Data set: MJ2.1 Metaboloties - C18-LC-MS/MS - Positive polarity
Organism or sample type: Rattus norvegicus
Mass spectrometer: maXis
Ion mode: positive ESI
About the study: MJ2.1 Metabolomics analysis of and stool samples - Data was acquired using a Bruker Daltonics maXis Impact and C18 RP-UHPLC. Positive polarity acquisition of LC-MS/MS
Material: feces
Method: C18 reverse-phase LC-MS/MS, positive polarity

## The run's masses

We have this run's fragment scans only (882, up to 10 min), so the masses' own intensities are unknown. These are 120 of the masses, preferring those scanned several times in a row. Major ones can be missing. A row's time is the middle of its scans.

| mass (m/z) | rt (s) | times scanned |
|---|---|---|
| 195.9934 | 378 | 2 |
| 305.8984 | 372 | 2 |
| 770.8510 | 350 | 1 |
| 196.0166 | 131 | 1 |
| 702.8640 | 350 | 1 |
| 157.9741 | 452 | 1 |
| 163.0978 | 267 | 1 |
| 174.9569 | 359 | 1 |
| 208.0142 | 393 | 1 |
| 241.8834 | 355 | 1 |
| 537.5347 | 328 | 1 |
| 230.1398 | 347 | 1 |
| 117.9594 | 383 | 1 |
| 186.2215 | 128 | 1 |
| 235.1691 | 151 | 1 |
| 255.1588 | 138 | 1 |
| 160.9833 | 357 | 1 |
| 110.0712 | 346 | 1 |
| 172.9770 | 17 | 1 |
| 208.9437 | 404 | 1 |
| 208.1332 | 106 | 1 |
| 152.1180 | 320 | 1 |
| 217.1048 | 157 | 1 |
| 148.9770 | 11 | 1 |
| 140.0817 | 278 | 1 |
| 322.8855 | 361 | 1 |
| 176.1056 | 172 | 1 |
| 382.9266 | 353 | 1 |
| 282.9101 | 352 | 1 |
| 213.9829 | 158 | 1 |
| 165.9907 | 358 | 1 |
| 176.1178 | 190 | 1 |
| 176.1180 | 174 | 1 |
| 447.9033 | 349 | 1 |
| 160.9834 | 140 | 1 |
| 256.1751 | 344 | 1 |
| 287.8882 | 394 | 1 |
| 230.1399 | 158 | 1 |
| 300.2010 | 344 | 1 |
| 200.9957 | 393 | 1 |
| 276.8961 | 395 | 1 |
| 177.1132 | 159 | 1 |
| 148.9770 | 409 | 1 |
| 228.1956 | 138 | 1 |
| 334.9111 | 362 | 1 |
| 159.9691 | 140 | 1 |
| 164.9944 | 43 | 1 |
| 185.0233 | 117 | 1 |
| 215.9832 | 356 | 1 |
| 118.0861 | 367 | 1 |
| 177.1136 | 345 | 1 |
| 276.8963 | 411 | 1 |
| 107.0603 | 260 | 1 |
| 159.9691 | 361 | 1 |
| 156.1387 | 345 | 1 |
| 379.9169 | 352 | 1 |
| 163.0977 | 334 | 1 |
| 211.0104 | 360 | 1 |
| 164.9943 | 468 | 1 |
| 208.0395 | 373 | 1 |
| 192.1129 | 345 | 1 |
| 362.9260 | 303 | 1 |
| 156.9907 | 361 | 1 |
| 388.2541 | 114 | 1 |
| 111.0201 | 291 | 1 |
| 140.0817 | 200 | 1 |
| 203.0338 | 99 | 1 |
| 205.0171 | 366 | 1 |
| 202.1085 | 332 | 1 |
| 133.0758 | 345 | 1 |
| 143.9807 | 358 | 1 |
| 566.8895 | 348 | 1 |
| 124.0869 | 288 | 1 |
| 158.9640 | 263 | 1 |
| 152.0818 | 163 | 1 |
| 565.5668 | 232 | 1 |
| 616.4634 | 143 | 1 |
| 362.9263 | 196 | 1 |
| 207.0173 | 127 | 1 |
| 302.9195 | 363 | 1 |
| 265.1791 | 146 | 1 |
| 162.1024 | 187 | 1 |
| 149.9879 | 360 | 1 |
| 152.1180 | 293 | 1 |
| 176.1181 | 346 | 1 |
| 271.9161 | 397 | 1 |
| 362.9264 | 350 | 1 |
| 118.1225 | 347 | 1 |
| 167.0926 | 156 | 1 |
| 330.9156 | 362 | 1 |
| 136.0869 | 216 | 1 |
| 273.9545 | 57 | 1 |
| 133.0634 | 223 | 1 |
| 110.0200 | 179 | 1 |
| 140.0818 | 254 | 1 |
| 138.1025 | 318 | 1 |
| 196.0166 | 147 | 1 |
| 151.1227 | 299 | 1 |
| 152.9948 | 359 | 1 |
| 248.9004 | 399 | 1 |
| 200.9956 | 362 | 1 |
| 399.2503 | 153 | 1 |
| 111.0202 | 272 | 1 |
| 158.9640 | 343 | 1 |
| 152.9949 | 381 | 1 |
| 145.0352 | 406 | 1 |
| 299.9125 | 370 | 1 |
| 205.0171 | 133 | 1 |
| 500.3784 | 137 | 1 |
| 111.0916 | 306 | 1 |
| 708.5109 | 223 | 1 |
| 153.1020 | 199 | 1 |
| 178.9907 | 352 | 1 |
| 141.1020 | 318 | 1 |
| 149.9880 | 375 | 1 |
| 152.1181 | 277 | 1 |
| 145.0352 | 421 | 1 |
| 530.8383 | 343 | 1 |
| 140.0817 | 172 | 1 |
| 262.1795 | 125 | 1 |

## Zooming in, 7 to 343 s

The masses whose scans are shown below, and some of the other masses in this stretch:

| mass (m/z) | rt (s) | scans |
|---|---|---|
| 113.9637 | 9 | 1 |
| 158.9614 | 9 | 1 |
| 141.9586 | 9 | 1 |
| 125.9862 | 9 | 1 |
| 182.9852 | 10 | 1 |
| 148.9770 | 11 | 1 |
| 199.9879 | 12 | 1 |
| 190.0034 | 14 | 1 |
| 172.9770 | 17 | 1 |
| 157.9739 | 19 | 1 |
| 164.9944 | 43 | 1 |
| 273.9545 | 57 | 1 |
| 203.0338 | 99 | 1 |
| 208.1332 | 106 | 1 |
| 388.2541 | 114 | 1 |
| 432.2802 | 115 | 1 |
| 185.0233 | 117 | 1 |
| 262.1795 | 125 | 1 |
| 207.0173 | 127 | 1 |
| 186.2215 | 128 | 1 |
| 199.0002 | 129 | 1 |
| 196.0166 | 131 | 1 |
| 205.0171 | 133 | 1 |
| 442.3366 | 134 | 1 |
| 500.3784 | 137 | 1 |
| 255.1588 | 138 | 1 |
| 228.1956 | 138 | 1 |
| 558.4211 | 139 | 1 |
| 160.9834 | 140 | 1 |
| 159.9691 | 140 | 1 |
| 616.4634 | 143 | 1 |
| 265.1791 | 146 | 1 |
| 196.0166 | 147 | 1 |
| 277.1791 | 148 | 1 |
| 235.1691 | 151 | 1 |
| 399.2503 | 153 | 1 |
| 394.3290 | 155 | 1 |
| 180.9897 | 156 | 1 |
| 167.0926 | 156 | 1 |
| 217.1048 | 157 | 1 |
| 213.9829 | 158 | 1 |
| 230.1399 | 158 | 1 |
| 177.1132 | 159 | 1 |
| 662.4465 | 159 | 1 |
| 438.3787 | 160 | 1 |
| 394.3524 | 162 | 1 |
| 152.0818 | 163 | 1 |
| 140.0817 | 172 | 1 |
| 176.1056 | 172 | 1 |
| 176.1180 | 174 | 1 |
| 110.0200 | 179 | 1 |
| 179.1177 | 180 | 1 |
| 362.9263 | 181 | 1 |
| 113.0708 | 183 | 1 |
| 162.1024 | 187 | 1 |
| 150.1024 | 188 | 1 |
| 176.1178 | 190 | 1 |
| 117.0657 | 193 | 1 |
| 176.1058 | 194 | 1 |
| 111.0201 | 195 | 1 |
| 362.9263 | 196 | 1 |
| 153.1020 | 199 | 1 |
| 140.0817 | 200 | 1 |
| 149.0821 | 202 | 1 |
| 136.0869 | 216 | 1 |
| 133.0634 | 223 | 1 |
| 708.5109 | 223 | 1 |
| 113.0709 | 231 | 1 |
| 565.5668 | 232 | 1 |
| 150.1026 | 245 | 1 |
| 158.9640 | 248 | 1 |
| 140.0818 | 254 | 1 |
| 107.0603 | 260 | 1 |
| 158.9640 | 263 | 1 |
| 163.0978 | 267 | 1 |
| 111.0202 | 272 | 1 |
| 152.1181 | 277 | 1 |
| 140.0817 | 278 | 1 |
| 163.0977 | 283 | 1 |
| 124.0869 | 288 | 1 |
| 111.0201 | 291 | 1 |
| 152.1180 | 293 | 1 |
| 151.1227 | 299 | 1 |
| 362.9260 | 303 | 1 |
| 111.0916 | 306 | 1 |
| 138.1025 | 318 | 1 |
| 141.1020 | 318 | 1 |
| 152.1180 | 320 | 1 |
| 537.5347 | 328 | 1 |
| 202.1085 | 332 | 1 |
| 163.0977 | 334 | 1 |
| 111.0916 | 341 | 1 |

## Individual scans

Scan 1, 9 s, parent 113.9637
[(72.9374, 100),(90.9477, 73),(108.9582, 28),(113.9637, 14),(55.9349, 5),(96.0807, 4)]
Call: Likely iron adduct ion: FeC2H4NO+. (p = 0.97)

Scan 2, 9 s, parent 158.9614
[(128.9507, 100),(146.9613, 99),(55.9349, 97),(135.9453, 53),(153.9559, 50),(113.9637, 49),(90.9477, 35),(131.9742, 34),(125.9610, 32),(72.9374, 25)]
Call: Likely salt cluster ion. (p = 0.80)

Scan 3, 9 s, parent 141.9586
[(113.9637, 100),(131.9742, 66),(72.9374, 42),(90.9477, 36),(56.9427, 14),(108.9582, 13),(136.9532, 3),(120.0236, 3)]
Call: Likely inorganic or metal-containing ion. (p = 0.80)

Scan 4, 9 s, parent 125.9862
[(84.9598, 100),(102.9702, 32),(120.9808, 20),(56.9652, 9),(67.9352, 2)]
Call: Likely calcium adduct ion: CaC3H4NO2+. (p = 0.65)

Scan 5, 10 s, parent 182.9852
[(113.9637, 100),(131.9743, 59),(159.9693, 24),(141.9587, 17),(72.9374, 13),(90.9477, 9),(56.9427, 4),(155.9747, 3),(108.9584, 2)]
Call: Likely inorganic or metal-containing ion. (p = 0.80)

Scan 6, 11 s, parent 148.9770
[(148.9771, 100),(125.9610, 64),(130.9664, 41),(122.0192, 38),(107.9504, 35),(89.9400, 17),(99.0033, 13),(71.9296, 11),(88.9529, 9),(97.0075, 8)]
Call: Likely inorganic or metal-containing ion. (p = 0.80)

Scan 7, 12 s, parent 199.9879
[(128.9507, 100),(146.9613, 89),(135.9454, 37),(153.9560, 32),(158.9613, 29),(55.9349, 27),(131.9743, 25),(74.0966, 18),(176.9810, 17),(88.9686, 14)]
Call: Likely inorganic or metal-containing ion. (p = 0.80)

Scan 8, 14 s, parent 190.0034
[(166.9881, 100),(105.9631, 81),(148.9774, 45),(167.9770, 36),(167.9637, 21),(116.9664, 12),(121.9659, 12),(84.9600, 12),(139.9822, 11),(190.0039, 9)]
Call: Likely inorganic or metal-containing ion. (p = 0.80)

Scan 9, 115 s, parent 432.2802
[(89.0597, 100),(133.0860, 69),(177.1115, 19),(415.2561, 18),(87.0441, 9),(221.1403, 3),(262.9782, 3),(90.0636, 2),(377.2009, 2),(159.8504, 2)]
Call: [M+NH4]+ of C18H38O10: Nonaethylene glycol, OCCOCCOCCOCCOCCOCCOCCOCCOCCO, or an isomer much like it. (p = 0.94). Likely class: Organooxygen compounds.
Possible structures for C18H38O10 [M+NH4]+ (probability): Nonaethylene glycol, OCCOCCOCCOCCOCCOCCOCCOCCOCCO 0.44; something else 0.56
Assigned peaks: 177.1115 C8H17O4+; 133.0860 C6H13O3+; 89.0597 C4H9O2+; 87.0441 C4H7O2+

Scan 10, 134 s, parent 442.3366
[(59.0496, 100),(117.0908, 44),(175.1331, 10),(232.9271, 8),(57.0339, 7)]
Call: [M+NH4]+ of C21H44O8: PPG (7), CC(O)COC(C)COC(C)COC(C)COC(C)COC(C)COC(C)CO, or an isomer much like it. (p = 0.96). Likely class: Organooxygen compounds.
Possible structures for C21H44O8 [M+NH4]+ (probability): PPG (7), CC(O)COC(C)COC(C)COC(C)COC(C)COC(C)COC(C)CO 0.42; CC(O)COCC(C)OCC(C)OCC(C)OCC(C)OCC(C)OCC(C)O 0.03; something else 0.55
Assigned peaks: 175.1331 C9H19O3+; 117.0908 C6H13O2+; 59.0496 C3H7O+; 57.0339 C3H5O+

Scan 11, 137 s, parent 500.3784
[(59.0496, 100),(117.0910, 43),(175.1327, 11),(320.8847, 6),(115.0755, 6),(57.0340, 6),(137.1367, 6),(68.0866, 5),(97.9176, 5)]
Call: [M+NH4]+ of C24H50O9: PPG (8), CC(O)COC(C)COC(C)COC(C)COC(C)COC(C)COC(C)COC(C)CO, or an isomer much like it. (p = 0.97). Likely class: Organooxygen compounds.
Possible structures for C24H50O9 [M+NH4]+ (probability): PPG (8), CC(O)COC(C)COC(C)COC(C)COC(C)COC(C)COC(C)COC(C)CO 0.36; CC(O)COC(C)COC(C)COC(C)COCC(C)OCC(C)OCC(C)OCC(C)O 0.06; something else 0.58
Assigned peaks: 175.1327 C9H19O3+; 117.0910 C6H13O2+; 115.0755 C6H11O2+; 59.0496 C3H7O+; 57.0340 C3H5O+

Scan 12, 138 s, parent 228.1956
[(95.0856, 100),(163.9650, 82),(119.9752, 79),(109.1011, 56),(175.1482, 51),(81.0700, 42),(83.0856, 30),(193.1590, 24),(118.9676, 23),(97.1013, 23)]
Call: Composition C13H26NO2+; not identified further. (p = 0.99).
Assigned peaks: 193.1590 C13H21O+ (H2O + NH3 lost); 175.1482 C13H19+ (2 H2O + NH3 lost); 109.1011 C8H13+; 97.1013 C7H13+; 95.0856 C7H11+; 83.0856 C6H11+; 81.0700 C6H9+

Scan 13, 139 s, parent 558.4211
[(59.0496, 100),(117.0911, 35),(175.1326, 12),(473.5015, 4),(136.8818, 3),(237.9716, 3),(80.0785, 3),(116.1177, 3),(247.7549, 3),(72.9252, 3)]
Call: [M+NH4]+ of C27H56O10: PPG (9), CC(O)COC(C)COC(C)COC(C)COC(C)COC(C)COC(C)COC(C)COC(C)CO, or an isomer much like it. (p = 0.92). Likely class: Organooxygen compounds.
Possible structures for C27H56O10 [M+NH4]+ (probability): PPG (9), CC(O)COC(C)COC(C)COC(C)COC(C)COC(C)COC(C)COC(C)COC(C)CO 0.48; something else 0.52
Assigned peaks: 175.1326 C9H19O3+; 117.0911 C6H13O2+; 59.0496 C3H7O+

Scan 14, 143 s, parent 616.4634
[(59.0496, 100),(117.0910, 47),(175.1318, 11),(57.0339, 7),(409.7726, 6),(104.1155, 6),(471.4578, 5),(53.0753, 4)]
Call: [M+NH4]+ of C30H62O11: PPG (10), CC(O)COC(C)COC(C)COC(C)COC(C)COC(C)COC(C)COC(C)COC(C)COC(C)CO, or an isomer much like it. (p = 0.98). Likely class: Organooxygen compounds.
Possible structures for C30H62O11 [M+NH4]+ (probability): PPG (10), CC(O)COC(C)COC(C)COC(C)COC(C)COC(C)COC(C)COC(C)COC(C)COC(C)CO 0.40; CC(O)COC(C)COC(C)COC(C)COC(C)COCC(C)OCC(C)OCC(C)OCC(C)OCC(C)O 0.06; something else 0.54
Assigned peaks: 117.0910 C6H13O2+; 59.0496 C3H7O+; 57.0339 C3H5O+

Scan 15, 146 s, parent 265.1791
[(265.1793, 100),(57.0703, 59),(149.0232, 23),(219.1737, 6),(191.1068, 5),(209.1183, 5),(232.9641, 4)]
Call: C16H25O3+; most likely C16H24O3 as [M+H]+. No structure assigned. (p = 0.99).
Possible structures for C16H24O3 [M+H]+ (probability): 2-(3,5-ditert-butyl-4-hydroxyphenyl)acetic acid, CC(C)(C)c1cc(CC(=O)O)cc(C(C)(C)C)c1O 0.07; 1-(3,5-ditert-butyl-4-hydroxyphenyl)-2-hydroxyethanone, CC(C)(C)c1cc(C(=O)CO)cc(C(C)(C)C)c1O (in silico) 0.05; something else 0.88
Assigned peaks: 265.1793 C16H25O3+ (precursor); 219.1737 C15H23O+ (CH2O2 lost); 209.1183 C12H17O3+ (C4H8 lost); 191.1068 C12H15O2+ (C4H10O lost); 57.0703 C4H9+

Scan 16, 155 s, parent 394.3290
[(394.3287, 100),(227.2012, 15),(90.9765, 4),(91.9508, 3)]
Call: Composition C22H45NNaO3+; not identified further. Another ion of the same compound would help confirm this. (p = 0.96).
Assigned peaks: 394.3287 C22H45NNaO3+ (precursor); 227.2012 C14H27O2+

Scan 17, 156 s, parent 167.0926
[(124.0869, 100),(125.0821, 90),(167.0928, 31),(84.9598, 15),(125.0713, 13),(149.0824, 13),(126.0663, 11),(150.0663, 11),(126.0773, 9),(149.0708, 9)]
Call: Composition C7H11N4O+; not identified further. (p = 0.99).
Assigned peaks: 167.0928 C7H11N4O+ (precursor); 150.0663 C7H8N3O+ (NH3 lost); 149.0824 C7H9N4+ (H2O lost); 126.0663 C5H8N3O+ (C2H3N lost); 125.0821 C5H9N4+ (C2H2O lost); 125.0713 C6H9N2O+ (CH2N2 lost); 124.0869 C6H10N3+ (HNCO lost)

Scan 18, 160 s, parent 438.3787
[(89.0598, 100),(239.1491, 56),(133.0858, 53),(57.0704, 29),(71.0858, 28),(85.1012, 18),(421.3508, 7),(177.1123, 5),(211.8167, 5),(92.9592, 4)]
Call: C23H52NO6+; most likely C23H48O6 as [M+NH4]+. No structure assigned. (p = 0.98). Likely class: Organooxygen compounds.
Assigned peaks: 421.3508 C23H49O6+ (NH3 lost); 239.1491 C10H23O6+; 85.1012 C6H13+; 71.0858 C5H11+; 57.0704 C4H9+

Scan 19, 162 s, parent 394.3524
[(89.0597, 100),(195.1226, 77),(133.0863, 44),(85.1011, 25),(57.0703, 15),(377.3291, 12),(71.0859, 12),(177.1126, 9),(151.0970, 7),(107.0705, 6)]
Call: C21H48NO5+; most likely C21H44O5 as [M+NH4]+. No structure assigned. (p = 0.98). Likely class: Organooxygen compounds.
Assigned peaks: 195.1226 C8H19O5+; 151.0970 C6H15O4+; 107.0705 C4H11O3+; 85.1011 C6H13+; 71.0859 C5H11+; 57.0703 C4H9+

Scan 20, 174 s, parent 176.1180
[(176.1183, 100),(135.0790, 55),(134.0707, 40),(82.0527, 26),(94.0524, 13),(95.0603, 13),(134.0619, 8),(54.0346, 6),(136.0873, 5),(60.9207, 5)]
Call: Composition C10H14N3+; not identified further. (p = 1.00).
Assigned peaks: 176.1183 C10H14N3+ (precursor); 136.0873 C7H10N3+ (C3H4 lost); 135.0790 C7H9N3+•; 134.0707 C7H8N3+ (C3H6 lost); 95.0603 C5H7N2+ (C5H7N lost); 94.0524 C5H6N2+•; 54.0346 C3H4N+

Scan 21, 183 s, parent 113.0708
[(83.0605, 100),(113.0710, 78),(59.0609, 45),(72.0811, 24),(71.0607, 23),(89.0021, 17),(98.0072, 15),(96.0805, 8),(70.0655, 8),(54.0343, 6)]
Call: Composition C5H9N2O+; not identified further. (p = 1.00).
Assigned peaks: 113.0710 C5H9N2O+ (precursor); 83.0605 C4H7N2+ (CH2O lost); 71.0607 C3H7N2+ (C2H2O lost); 70.0655 C4H8N+ (HNCO lost); 59.0609 C2H7N2+ (C3H2O lost); 54.0343 C3H4N+ (C2H5NO lost)

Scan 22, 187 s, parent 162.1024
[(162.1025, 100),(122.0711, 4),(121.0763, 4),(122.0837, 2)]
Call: Composition C9H12N3+; not identified further. (p = 0.98).
Assigned peaks: 162.1025 C9H12N3+ (precursor); 122.0837 C7H10N2+•; 122.0711 C6H8N3+ (C3H4 lost); 121.0763 C7H9N2+ (C2H3N lost)

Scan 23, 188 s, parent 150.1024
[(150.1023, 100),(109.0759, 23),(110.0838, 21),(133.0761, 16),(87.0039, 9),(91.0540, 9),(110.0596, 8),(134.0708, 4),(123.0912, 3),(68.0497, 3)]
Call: Composition C8H12N3+; not identified further. (p = 0.99).
Assigned peaks: 150.1023 C8H12N3+ (precursor); 134.0708 C7H8N3+ (CH4 lost); 133.0761 C8H9N2+ (NH3 lost); 123.0912 C7H11N2+ (HCN lost); 109.0759 C6H9N2+ (C2H3N lost); 91.0540 C7H7+ (CH5N3 lost); 68.0497 C4H6N+ (C4H6N2 lost)

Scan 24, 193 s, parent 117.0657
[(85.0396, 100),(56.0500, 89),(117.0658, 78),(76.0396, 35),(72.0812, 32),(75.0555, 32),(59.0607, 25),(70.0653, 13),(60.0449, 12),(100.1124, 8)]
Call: Composition C4H9N2O2+; not identified further. (p = 1.00).
Assigned peaks: 117.0658 C4H9N2O2+ (precursor); 85.0396 C3H5N2O+ (CH4O lost); 76.0396 C2H6NO2+ (C2H3N lost); 75.0555 C2H7N2O+ (C2H2O lost); 60.0449 C2H6NO+ (C2H3NO lost); 59.0607 C2H7N2+ (C2H2O2 lost); 56.0500 C3H6N+ (CH3NO2 lost)

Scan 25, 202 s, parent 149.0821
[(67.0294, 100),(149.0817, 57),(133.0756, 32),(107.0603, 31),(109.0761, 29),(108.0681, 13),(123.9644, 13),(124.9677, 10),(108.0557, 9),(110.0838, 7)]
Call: Composition C7H9N4+; not identified further. (p = 0.99).
Assigned peaks: 149.0817 C7H9N4+ (precursor); 109.0761 C6H9N2+ (CN2 lost); 108.0681 C6H8N2+•; 108.0557 C5H6N3+ (C2H3N lost); 107.0603 C6H7N2+ (CH2N2 lost); 67.0294 C3H3N2+ (C4H6N2 lost)

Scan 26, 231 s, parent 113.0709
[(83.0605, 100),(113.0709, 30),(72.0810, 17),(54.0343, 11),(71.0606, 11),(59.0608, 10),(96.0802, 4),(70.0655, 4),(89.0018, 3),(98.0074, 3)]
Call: C5H9N2O+; most likely C5H8N2O as [M+H]+. No structure assigned. (p = 0.94).
Assigned peaks: 113.0709 C5H9N2O+ (precursor); 83.0605 C4H7N2+ (CH2O lost); 71.0606 C3H7N2+ (C2H2O lost); 59.0608 C2H7N2+ (C3H2O lost); 54.0343 C3H4N+ (C2H5NO lost)

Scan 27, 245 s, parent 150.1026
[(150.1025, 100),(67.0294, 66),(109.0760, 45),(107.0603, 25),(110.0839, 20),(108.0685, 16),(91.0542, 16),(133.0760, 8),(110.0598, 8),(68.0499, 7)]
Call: Composition C8H12N3+; not identified further. (p = 1.00).
Assigned peaks: 150.1025 C8H12N3+ (precursor); 133.0760 C8H9N2+ (NH3 lost); 109.0760 C6H9N2+ (C2H3N lost); 108.0685 C6H8N2+•; 107.0603 C6H7N2+ (C2H5N lost); 91.0542 C7H7+ (CH5N3 lost); 68.0499 C4H6N+ (C4H6N2 lost); 67.0294 C3H3N2+ (C5H9N lost)

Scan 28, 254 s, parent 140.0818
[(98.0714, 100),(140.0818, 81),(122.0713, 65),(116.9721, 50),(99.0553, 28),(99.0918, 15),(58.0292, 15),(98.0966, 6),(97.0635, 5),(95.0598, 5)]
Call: C6H10N3O+; most likely C6H9N3O as [M+H]+. No structure assigned. (p = 0.96). Likely class: Organonitrogen compounds.
Assigned peaks: 140.0818 C6H10N3O+ (precursor); 122.0713 C6H8N3+ (H2O lost); 99.0553 C4H7N2O+ (C2H3N lost); 98.0714 C4H8N3+ (C2H2O lost); 95.0598 C5H7N2+ (CH3NO lost); 58.0292 C2H4NO+ (C4H6N2 lost)

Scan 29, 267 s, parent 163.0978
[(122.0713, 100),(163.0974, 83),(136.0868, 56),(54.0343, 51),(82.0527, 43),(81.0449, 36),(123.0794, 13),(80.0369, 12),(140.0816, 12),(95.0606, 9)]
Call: Composition C8H11N4+; not identified further. (p = 1.00).
Assigned peaks: 163.0974 C8H11N4+ (precursor); 136.0868 C7H10N3+ (HCN lost); 123.0794 C6H9N3+•; 122.0713 C6H8N3+ (C2H3N lost); 95.0606 C5H7N2+ (C3H4N2 lost); 81.0449 C4H5N2+ (C4H6N2 lost); 80.0369 C4H4N2+•; 54.0343 C3H4N+

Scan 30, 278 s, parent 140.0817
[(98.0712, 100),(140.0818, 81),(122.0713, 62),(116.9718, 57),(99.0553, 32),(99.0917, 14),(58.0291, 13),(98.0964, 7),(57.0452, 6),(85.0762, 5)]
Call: Composition C6H10N3O+; not identified further. (p = 1.00).
Assigned peaks: 140.0818 C6H10N3O+ (precursor); 122.0713 C6H8N3+ (H2O lost); 99.0553 C4H7N2O+ (C2H3N lost); 98.0712 C4H8N3+ (C2H2O lost); 85.0762 C4H9N2+ (C2HNO lost); 58.0291 C2H4NO+ (C4H6N2 lost); 57.0452 C2H5N2+ (C4H5NO lost)

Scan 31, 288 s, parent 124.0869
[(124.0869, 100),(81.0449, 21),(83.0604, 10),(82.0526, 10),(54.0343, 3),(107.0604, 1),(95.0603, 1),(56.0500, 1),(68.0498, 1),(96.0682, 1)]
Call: Composition C6H10N3+; not identified further. (p = 1.00).
Assigned peaks: 124.0869 C6H10N3+ (precursor); 107.0604 C6H7N2+ (NH3 lost); 95.0603 C5H7N2+ (CH3N lost); 83.0604 C4H7N2+ (C2H3N lost); 81.0449 C4H5N2+ (C2H5N lost); 68.0498 C4H6N+ (C2H4N2 lost); 56.0500 C3H6N+ (C3H4N2 lost); 54.0343 C3H4N+ (C3H6N2 lost)

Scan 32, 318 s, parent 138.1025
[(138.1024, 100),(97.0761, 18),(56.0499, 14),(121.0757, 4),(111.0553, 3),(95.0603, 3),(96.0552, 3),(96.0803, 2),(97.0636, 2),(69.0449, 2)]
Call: Composition C7H12N3+; not identified further. (p = 1.00).
Assigned peaks: 138.1024 C7H12N3+ (precursor); 121.0757 C7H9N2+ (NH3 lost); 97.0761 C5H9N2+ (C2H3N lost); 96.0803 C6H10N+ (CH2N2 lost); 96.0552 C4H6N3+ (C3H6 lost); 95.0603 C5H7N2+ (C2H5N lost); 69.0449 C3H5N2+ (C4H7N lost); 56.0499 C3H6N+ (C4H6N2 lost)

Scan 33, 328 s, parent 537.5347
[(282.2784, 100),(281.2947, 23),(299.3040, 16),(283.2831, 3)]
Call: C34H69N2O2+; most likely C34H68N2O2 as [M+H]+. No structure assigned. (p = 1.00). Likely class: Fatty Acyls.
Possible structures for C34H68N2O2 [M+H]+ (probability): N-[2-(hexadecanoylamino)ethyl]hexadecanamide, CCCCCCCCCCCCCCCC(=O)NCCNC(=O)CCCCCCCCCCCCCCC 0.59; something else 0.41
Assigned peaks: 282.2784 C18H36NO+; 281.2947 C18H37N2+

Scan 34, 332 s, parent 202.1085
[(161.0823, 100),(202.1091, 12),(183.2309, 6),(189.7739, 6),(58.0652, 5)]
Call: Composition C10H12N5+; not identified further. (p = 0.93).
Assigned peaks: 202.1091 C10H12N5+ (precursor); 161.0823 C8H9N4+ (C2H3N lost); 58.0652 C3H8N+

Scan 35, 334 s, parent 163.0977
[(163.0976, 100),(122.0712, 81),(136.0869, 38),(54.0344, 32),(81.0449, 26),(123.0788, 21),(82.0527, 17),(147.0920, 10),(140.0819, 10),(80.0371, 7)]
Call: Composition C8H11N4+; not identified further. (p = 1.00).
Assigned peaks: 163.0976 C8H11N4+ (precursor); 136.0869 C7H10N3+ (HCN lost); 123.0788 C6H9N3+•; 122.0712 C6H8N3+ (C2H3N lost); 81.0449 C4H5N2+ (C4H6N2 lost); 54.0344 C3H4N+

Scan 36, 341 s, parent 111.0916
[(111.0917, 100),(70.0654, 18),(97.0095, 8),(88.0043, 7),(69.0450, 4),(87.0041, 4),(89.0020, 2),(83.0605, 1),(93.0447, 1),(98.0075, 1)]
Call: Composition C6H11N2+; not identified further. (p = 1.00).
Assigned peaks: 111.0917 C6H11N2+ (precursor); 83.0605 C4H7N2+ (C2H4 lost); 70.0654 C4H8N+ (C2H3N lost); 69.0450 C3H5N2+ (C3H6 lost)

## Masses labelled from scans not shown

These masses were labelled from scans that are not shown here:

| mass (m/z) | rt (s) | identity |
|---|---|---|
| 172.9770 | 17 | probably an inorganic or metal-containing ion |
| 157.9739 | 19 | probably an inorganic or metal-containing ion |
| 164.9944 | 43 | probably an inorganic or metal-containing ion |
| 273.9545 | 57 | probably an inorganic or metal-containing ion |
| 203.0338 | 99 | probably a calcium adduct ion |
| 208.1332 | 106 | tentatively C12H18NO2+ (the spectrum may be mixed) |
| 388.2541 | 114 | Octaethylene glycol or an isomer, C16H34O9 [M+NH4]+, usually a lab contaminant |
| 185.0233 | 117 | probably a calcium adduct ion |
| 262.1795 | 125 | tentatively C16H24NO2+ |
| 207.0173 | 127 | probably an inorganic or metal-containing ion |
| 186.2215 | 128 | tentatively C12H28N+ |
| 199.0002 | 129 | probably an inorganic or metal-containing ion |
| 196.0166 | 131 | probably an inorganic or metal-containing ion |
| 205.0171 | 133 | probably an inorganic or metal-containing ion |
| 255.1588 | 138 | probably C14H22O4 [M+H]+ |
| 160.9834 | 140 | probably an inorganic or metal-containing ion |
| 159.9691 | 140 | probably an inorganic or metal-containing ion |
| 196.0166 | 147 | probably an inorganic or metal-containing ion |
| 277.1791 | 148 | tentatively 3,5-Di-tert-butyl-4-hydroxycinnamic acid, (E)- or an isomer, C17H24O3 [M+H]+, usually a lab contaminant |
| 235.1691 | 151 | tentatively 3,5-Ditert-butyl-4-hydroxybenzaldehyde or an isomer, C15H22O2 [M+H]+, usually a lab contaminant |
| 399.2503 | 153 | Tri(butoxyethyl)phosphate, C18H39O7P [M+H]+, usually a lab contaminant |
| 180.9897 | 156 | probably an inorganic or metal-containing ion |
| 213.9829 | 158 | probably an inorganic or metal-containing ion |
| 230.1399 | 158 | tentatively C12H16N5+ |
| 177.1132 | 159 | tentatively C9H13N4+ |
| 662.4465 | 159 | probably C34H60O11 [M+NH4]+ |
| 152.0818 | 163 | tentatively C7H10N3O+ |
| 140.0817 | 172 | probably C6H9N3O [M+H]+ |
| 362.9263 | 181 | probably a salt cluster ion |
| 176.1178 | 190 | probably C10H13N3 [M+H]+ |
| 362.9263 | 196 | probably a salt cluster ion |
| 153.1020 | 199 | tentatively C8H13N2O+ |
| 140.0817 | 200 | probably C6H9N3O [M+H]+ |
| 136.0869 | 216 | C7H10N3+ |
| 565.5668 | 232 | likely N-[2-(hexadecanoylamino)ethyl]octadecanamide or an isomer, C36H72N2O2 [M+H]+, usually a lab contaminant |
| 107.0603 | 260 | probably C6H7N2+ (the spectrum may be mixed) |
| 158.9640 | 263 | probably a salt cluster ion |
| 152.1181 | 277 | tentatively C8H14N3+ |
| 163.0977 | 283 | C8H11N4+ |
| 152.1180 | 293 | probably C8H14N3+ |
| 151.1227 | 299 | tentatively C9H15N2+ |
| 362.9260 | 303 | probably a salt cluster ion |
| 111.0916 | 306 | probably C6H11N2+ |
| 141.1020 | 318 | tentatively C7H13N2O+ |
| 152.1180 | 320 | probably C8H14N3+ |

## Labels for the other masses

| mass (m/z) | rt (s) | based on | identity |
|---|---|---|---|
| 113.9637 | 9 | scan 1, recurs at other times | probably an iron adduct ion (perhaps background, or a peak's tail) |
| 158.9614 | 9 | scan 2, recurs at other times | probably a salt cluster ion (perhaps background, or a peak's tail) |
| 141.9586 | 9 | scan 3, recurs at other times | probably an inorganic or metal-containing ion (perhaps background, or a peak's tail) |
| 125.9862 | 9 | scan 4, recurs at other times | probably a calcium adduct ion (perhaps background, or a peak's tail) |
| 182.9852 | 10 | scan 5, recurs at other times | probably an inorganic or metal-containing ion (perhaps background, or a peak's tail) |
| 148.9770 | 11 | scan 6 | probably an inorganic or metal-containing ion |
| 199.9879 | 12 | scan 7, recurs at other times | probably an inorganic or metal-containing ion (perhaps background, or a peak's tail) |
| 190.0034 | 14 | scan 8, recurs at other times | probably an inorganic or metal-containing ion (perhaps background, or a peak's tail) |
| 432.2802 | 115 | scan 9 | Nonaethylene glycol or an isomer, C18H38O10 [M+NH4]+, usually a lab contaminant |
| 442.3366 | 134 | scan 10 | PPG (7) or an isomer, C21H44O8 [M+NH4]+, usually a lab contaminant |
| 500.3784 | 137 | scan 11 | PPG (8) or an isomer, C24H50O9 [M+NH4]+, usually a lab contaminant |
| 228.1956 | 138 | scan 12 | C13H26NO2+ |
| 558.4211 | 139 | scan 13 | PPG (9) or an isomer, C27H56O10 [M+NH4]+, usually a lab contaminant |
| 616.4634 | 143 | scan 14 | PPG (10) or an isomer, C30H62O11 [M+NH4]+, usually a lab contaminant |
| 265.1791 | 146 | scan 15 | probably C16H24O3 [M+H]+ |
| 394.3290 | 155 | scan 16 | probably C22H45NNaO3+ |
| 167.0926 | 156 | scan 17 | C7H11N4O+ |
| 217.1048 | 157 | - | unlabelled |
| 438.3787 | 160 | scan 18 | probably C23H48O6 [M+NH4]+ |
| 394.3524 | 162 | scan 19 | probably C21H44O5 [M+NH4]+ |
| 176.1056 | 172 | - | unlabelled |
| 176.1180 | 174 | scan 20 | C10H14N3+ |
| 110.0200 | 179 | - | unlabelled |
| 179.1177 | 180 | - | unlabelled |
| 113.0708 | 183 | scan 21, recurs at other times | C5H9N2O+ (perhaps background, or a peak's tail) |
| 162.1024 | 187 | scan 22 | C9H12N3+ |
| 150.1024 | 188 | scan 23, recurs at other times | C8H12N3+ (perhaps background, or a peak's tail) |
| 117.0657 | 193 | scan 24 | C4H9N2O2+ |
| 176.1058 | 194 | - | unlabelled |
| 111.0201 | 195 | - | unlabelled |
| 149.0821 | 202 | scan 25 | C7H9N4+ |
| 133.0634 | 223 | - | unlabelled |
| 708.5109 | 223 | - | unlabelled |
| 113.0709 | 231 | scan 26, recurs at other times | probably C5H8N2O [M+H]+ (perhaps background, or a peak's tail) |
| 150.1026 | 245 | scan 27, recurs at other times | C8H12N3+ (perhaps background, or a peak's tail) |
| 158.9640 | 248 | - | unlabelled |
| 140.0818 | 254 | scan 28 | probably C6H9N3O [M+H]+ |
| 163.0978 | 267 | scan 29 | C8H11N4+ |
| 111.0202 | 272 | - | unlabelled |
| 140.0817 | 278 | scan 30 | C6H10N3O+ |
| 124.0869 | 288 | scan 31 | C6H10N3+ |
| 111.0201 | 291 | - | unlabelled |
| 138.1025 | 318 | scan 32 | C7H12N3+ |
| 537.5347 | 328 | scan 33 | probably C34H68N2O2 [M+H]+ |
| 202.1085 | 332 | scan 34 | C10H12N5+ |
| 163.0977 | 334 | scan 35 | C8H11N4+ |
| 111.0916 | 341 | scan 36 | C6H11N2+ |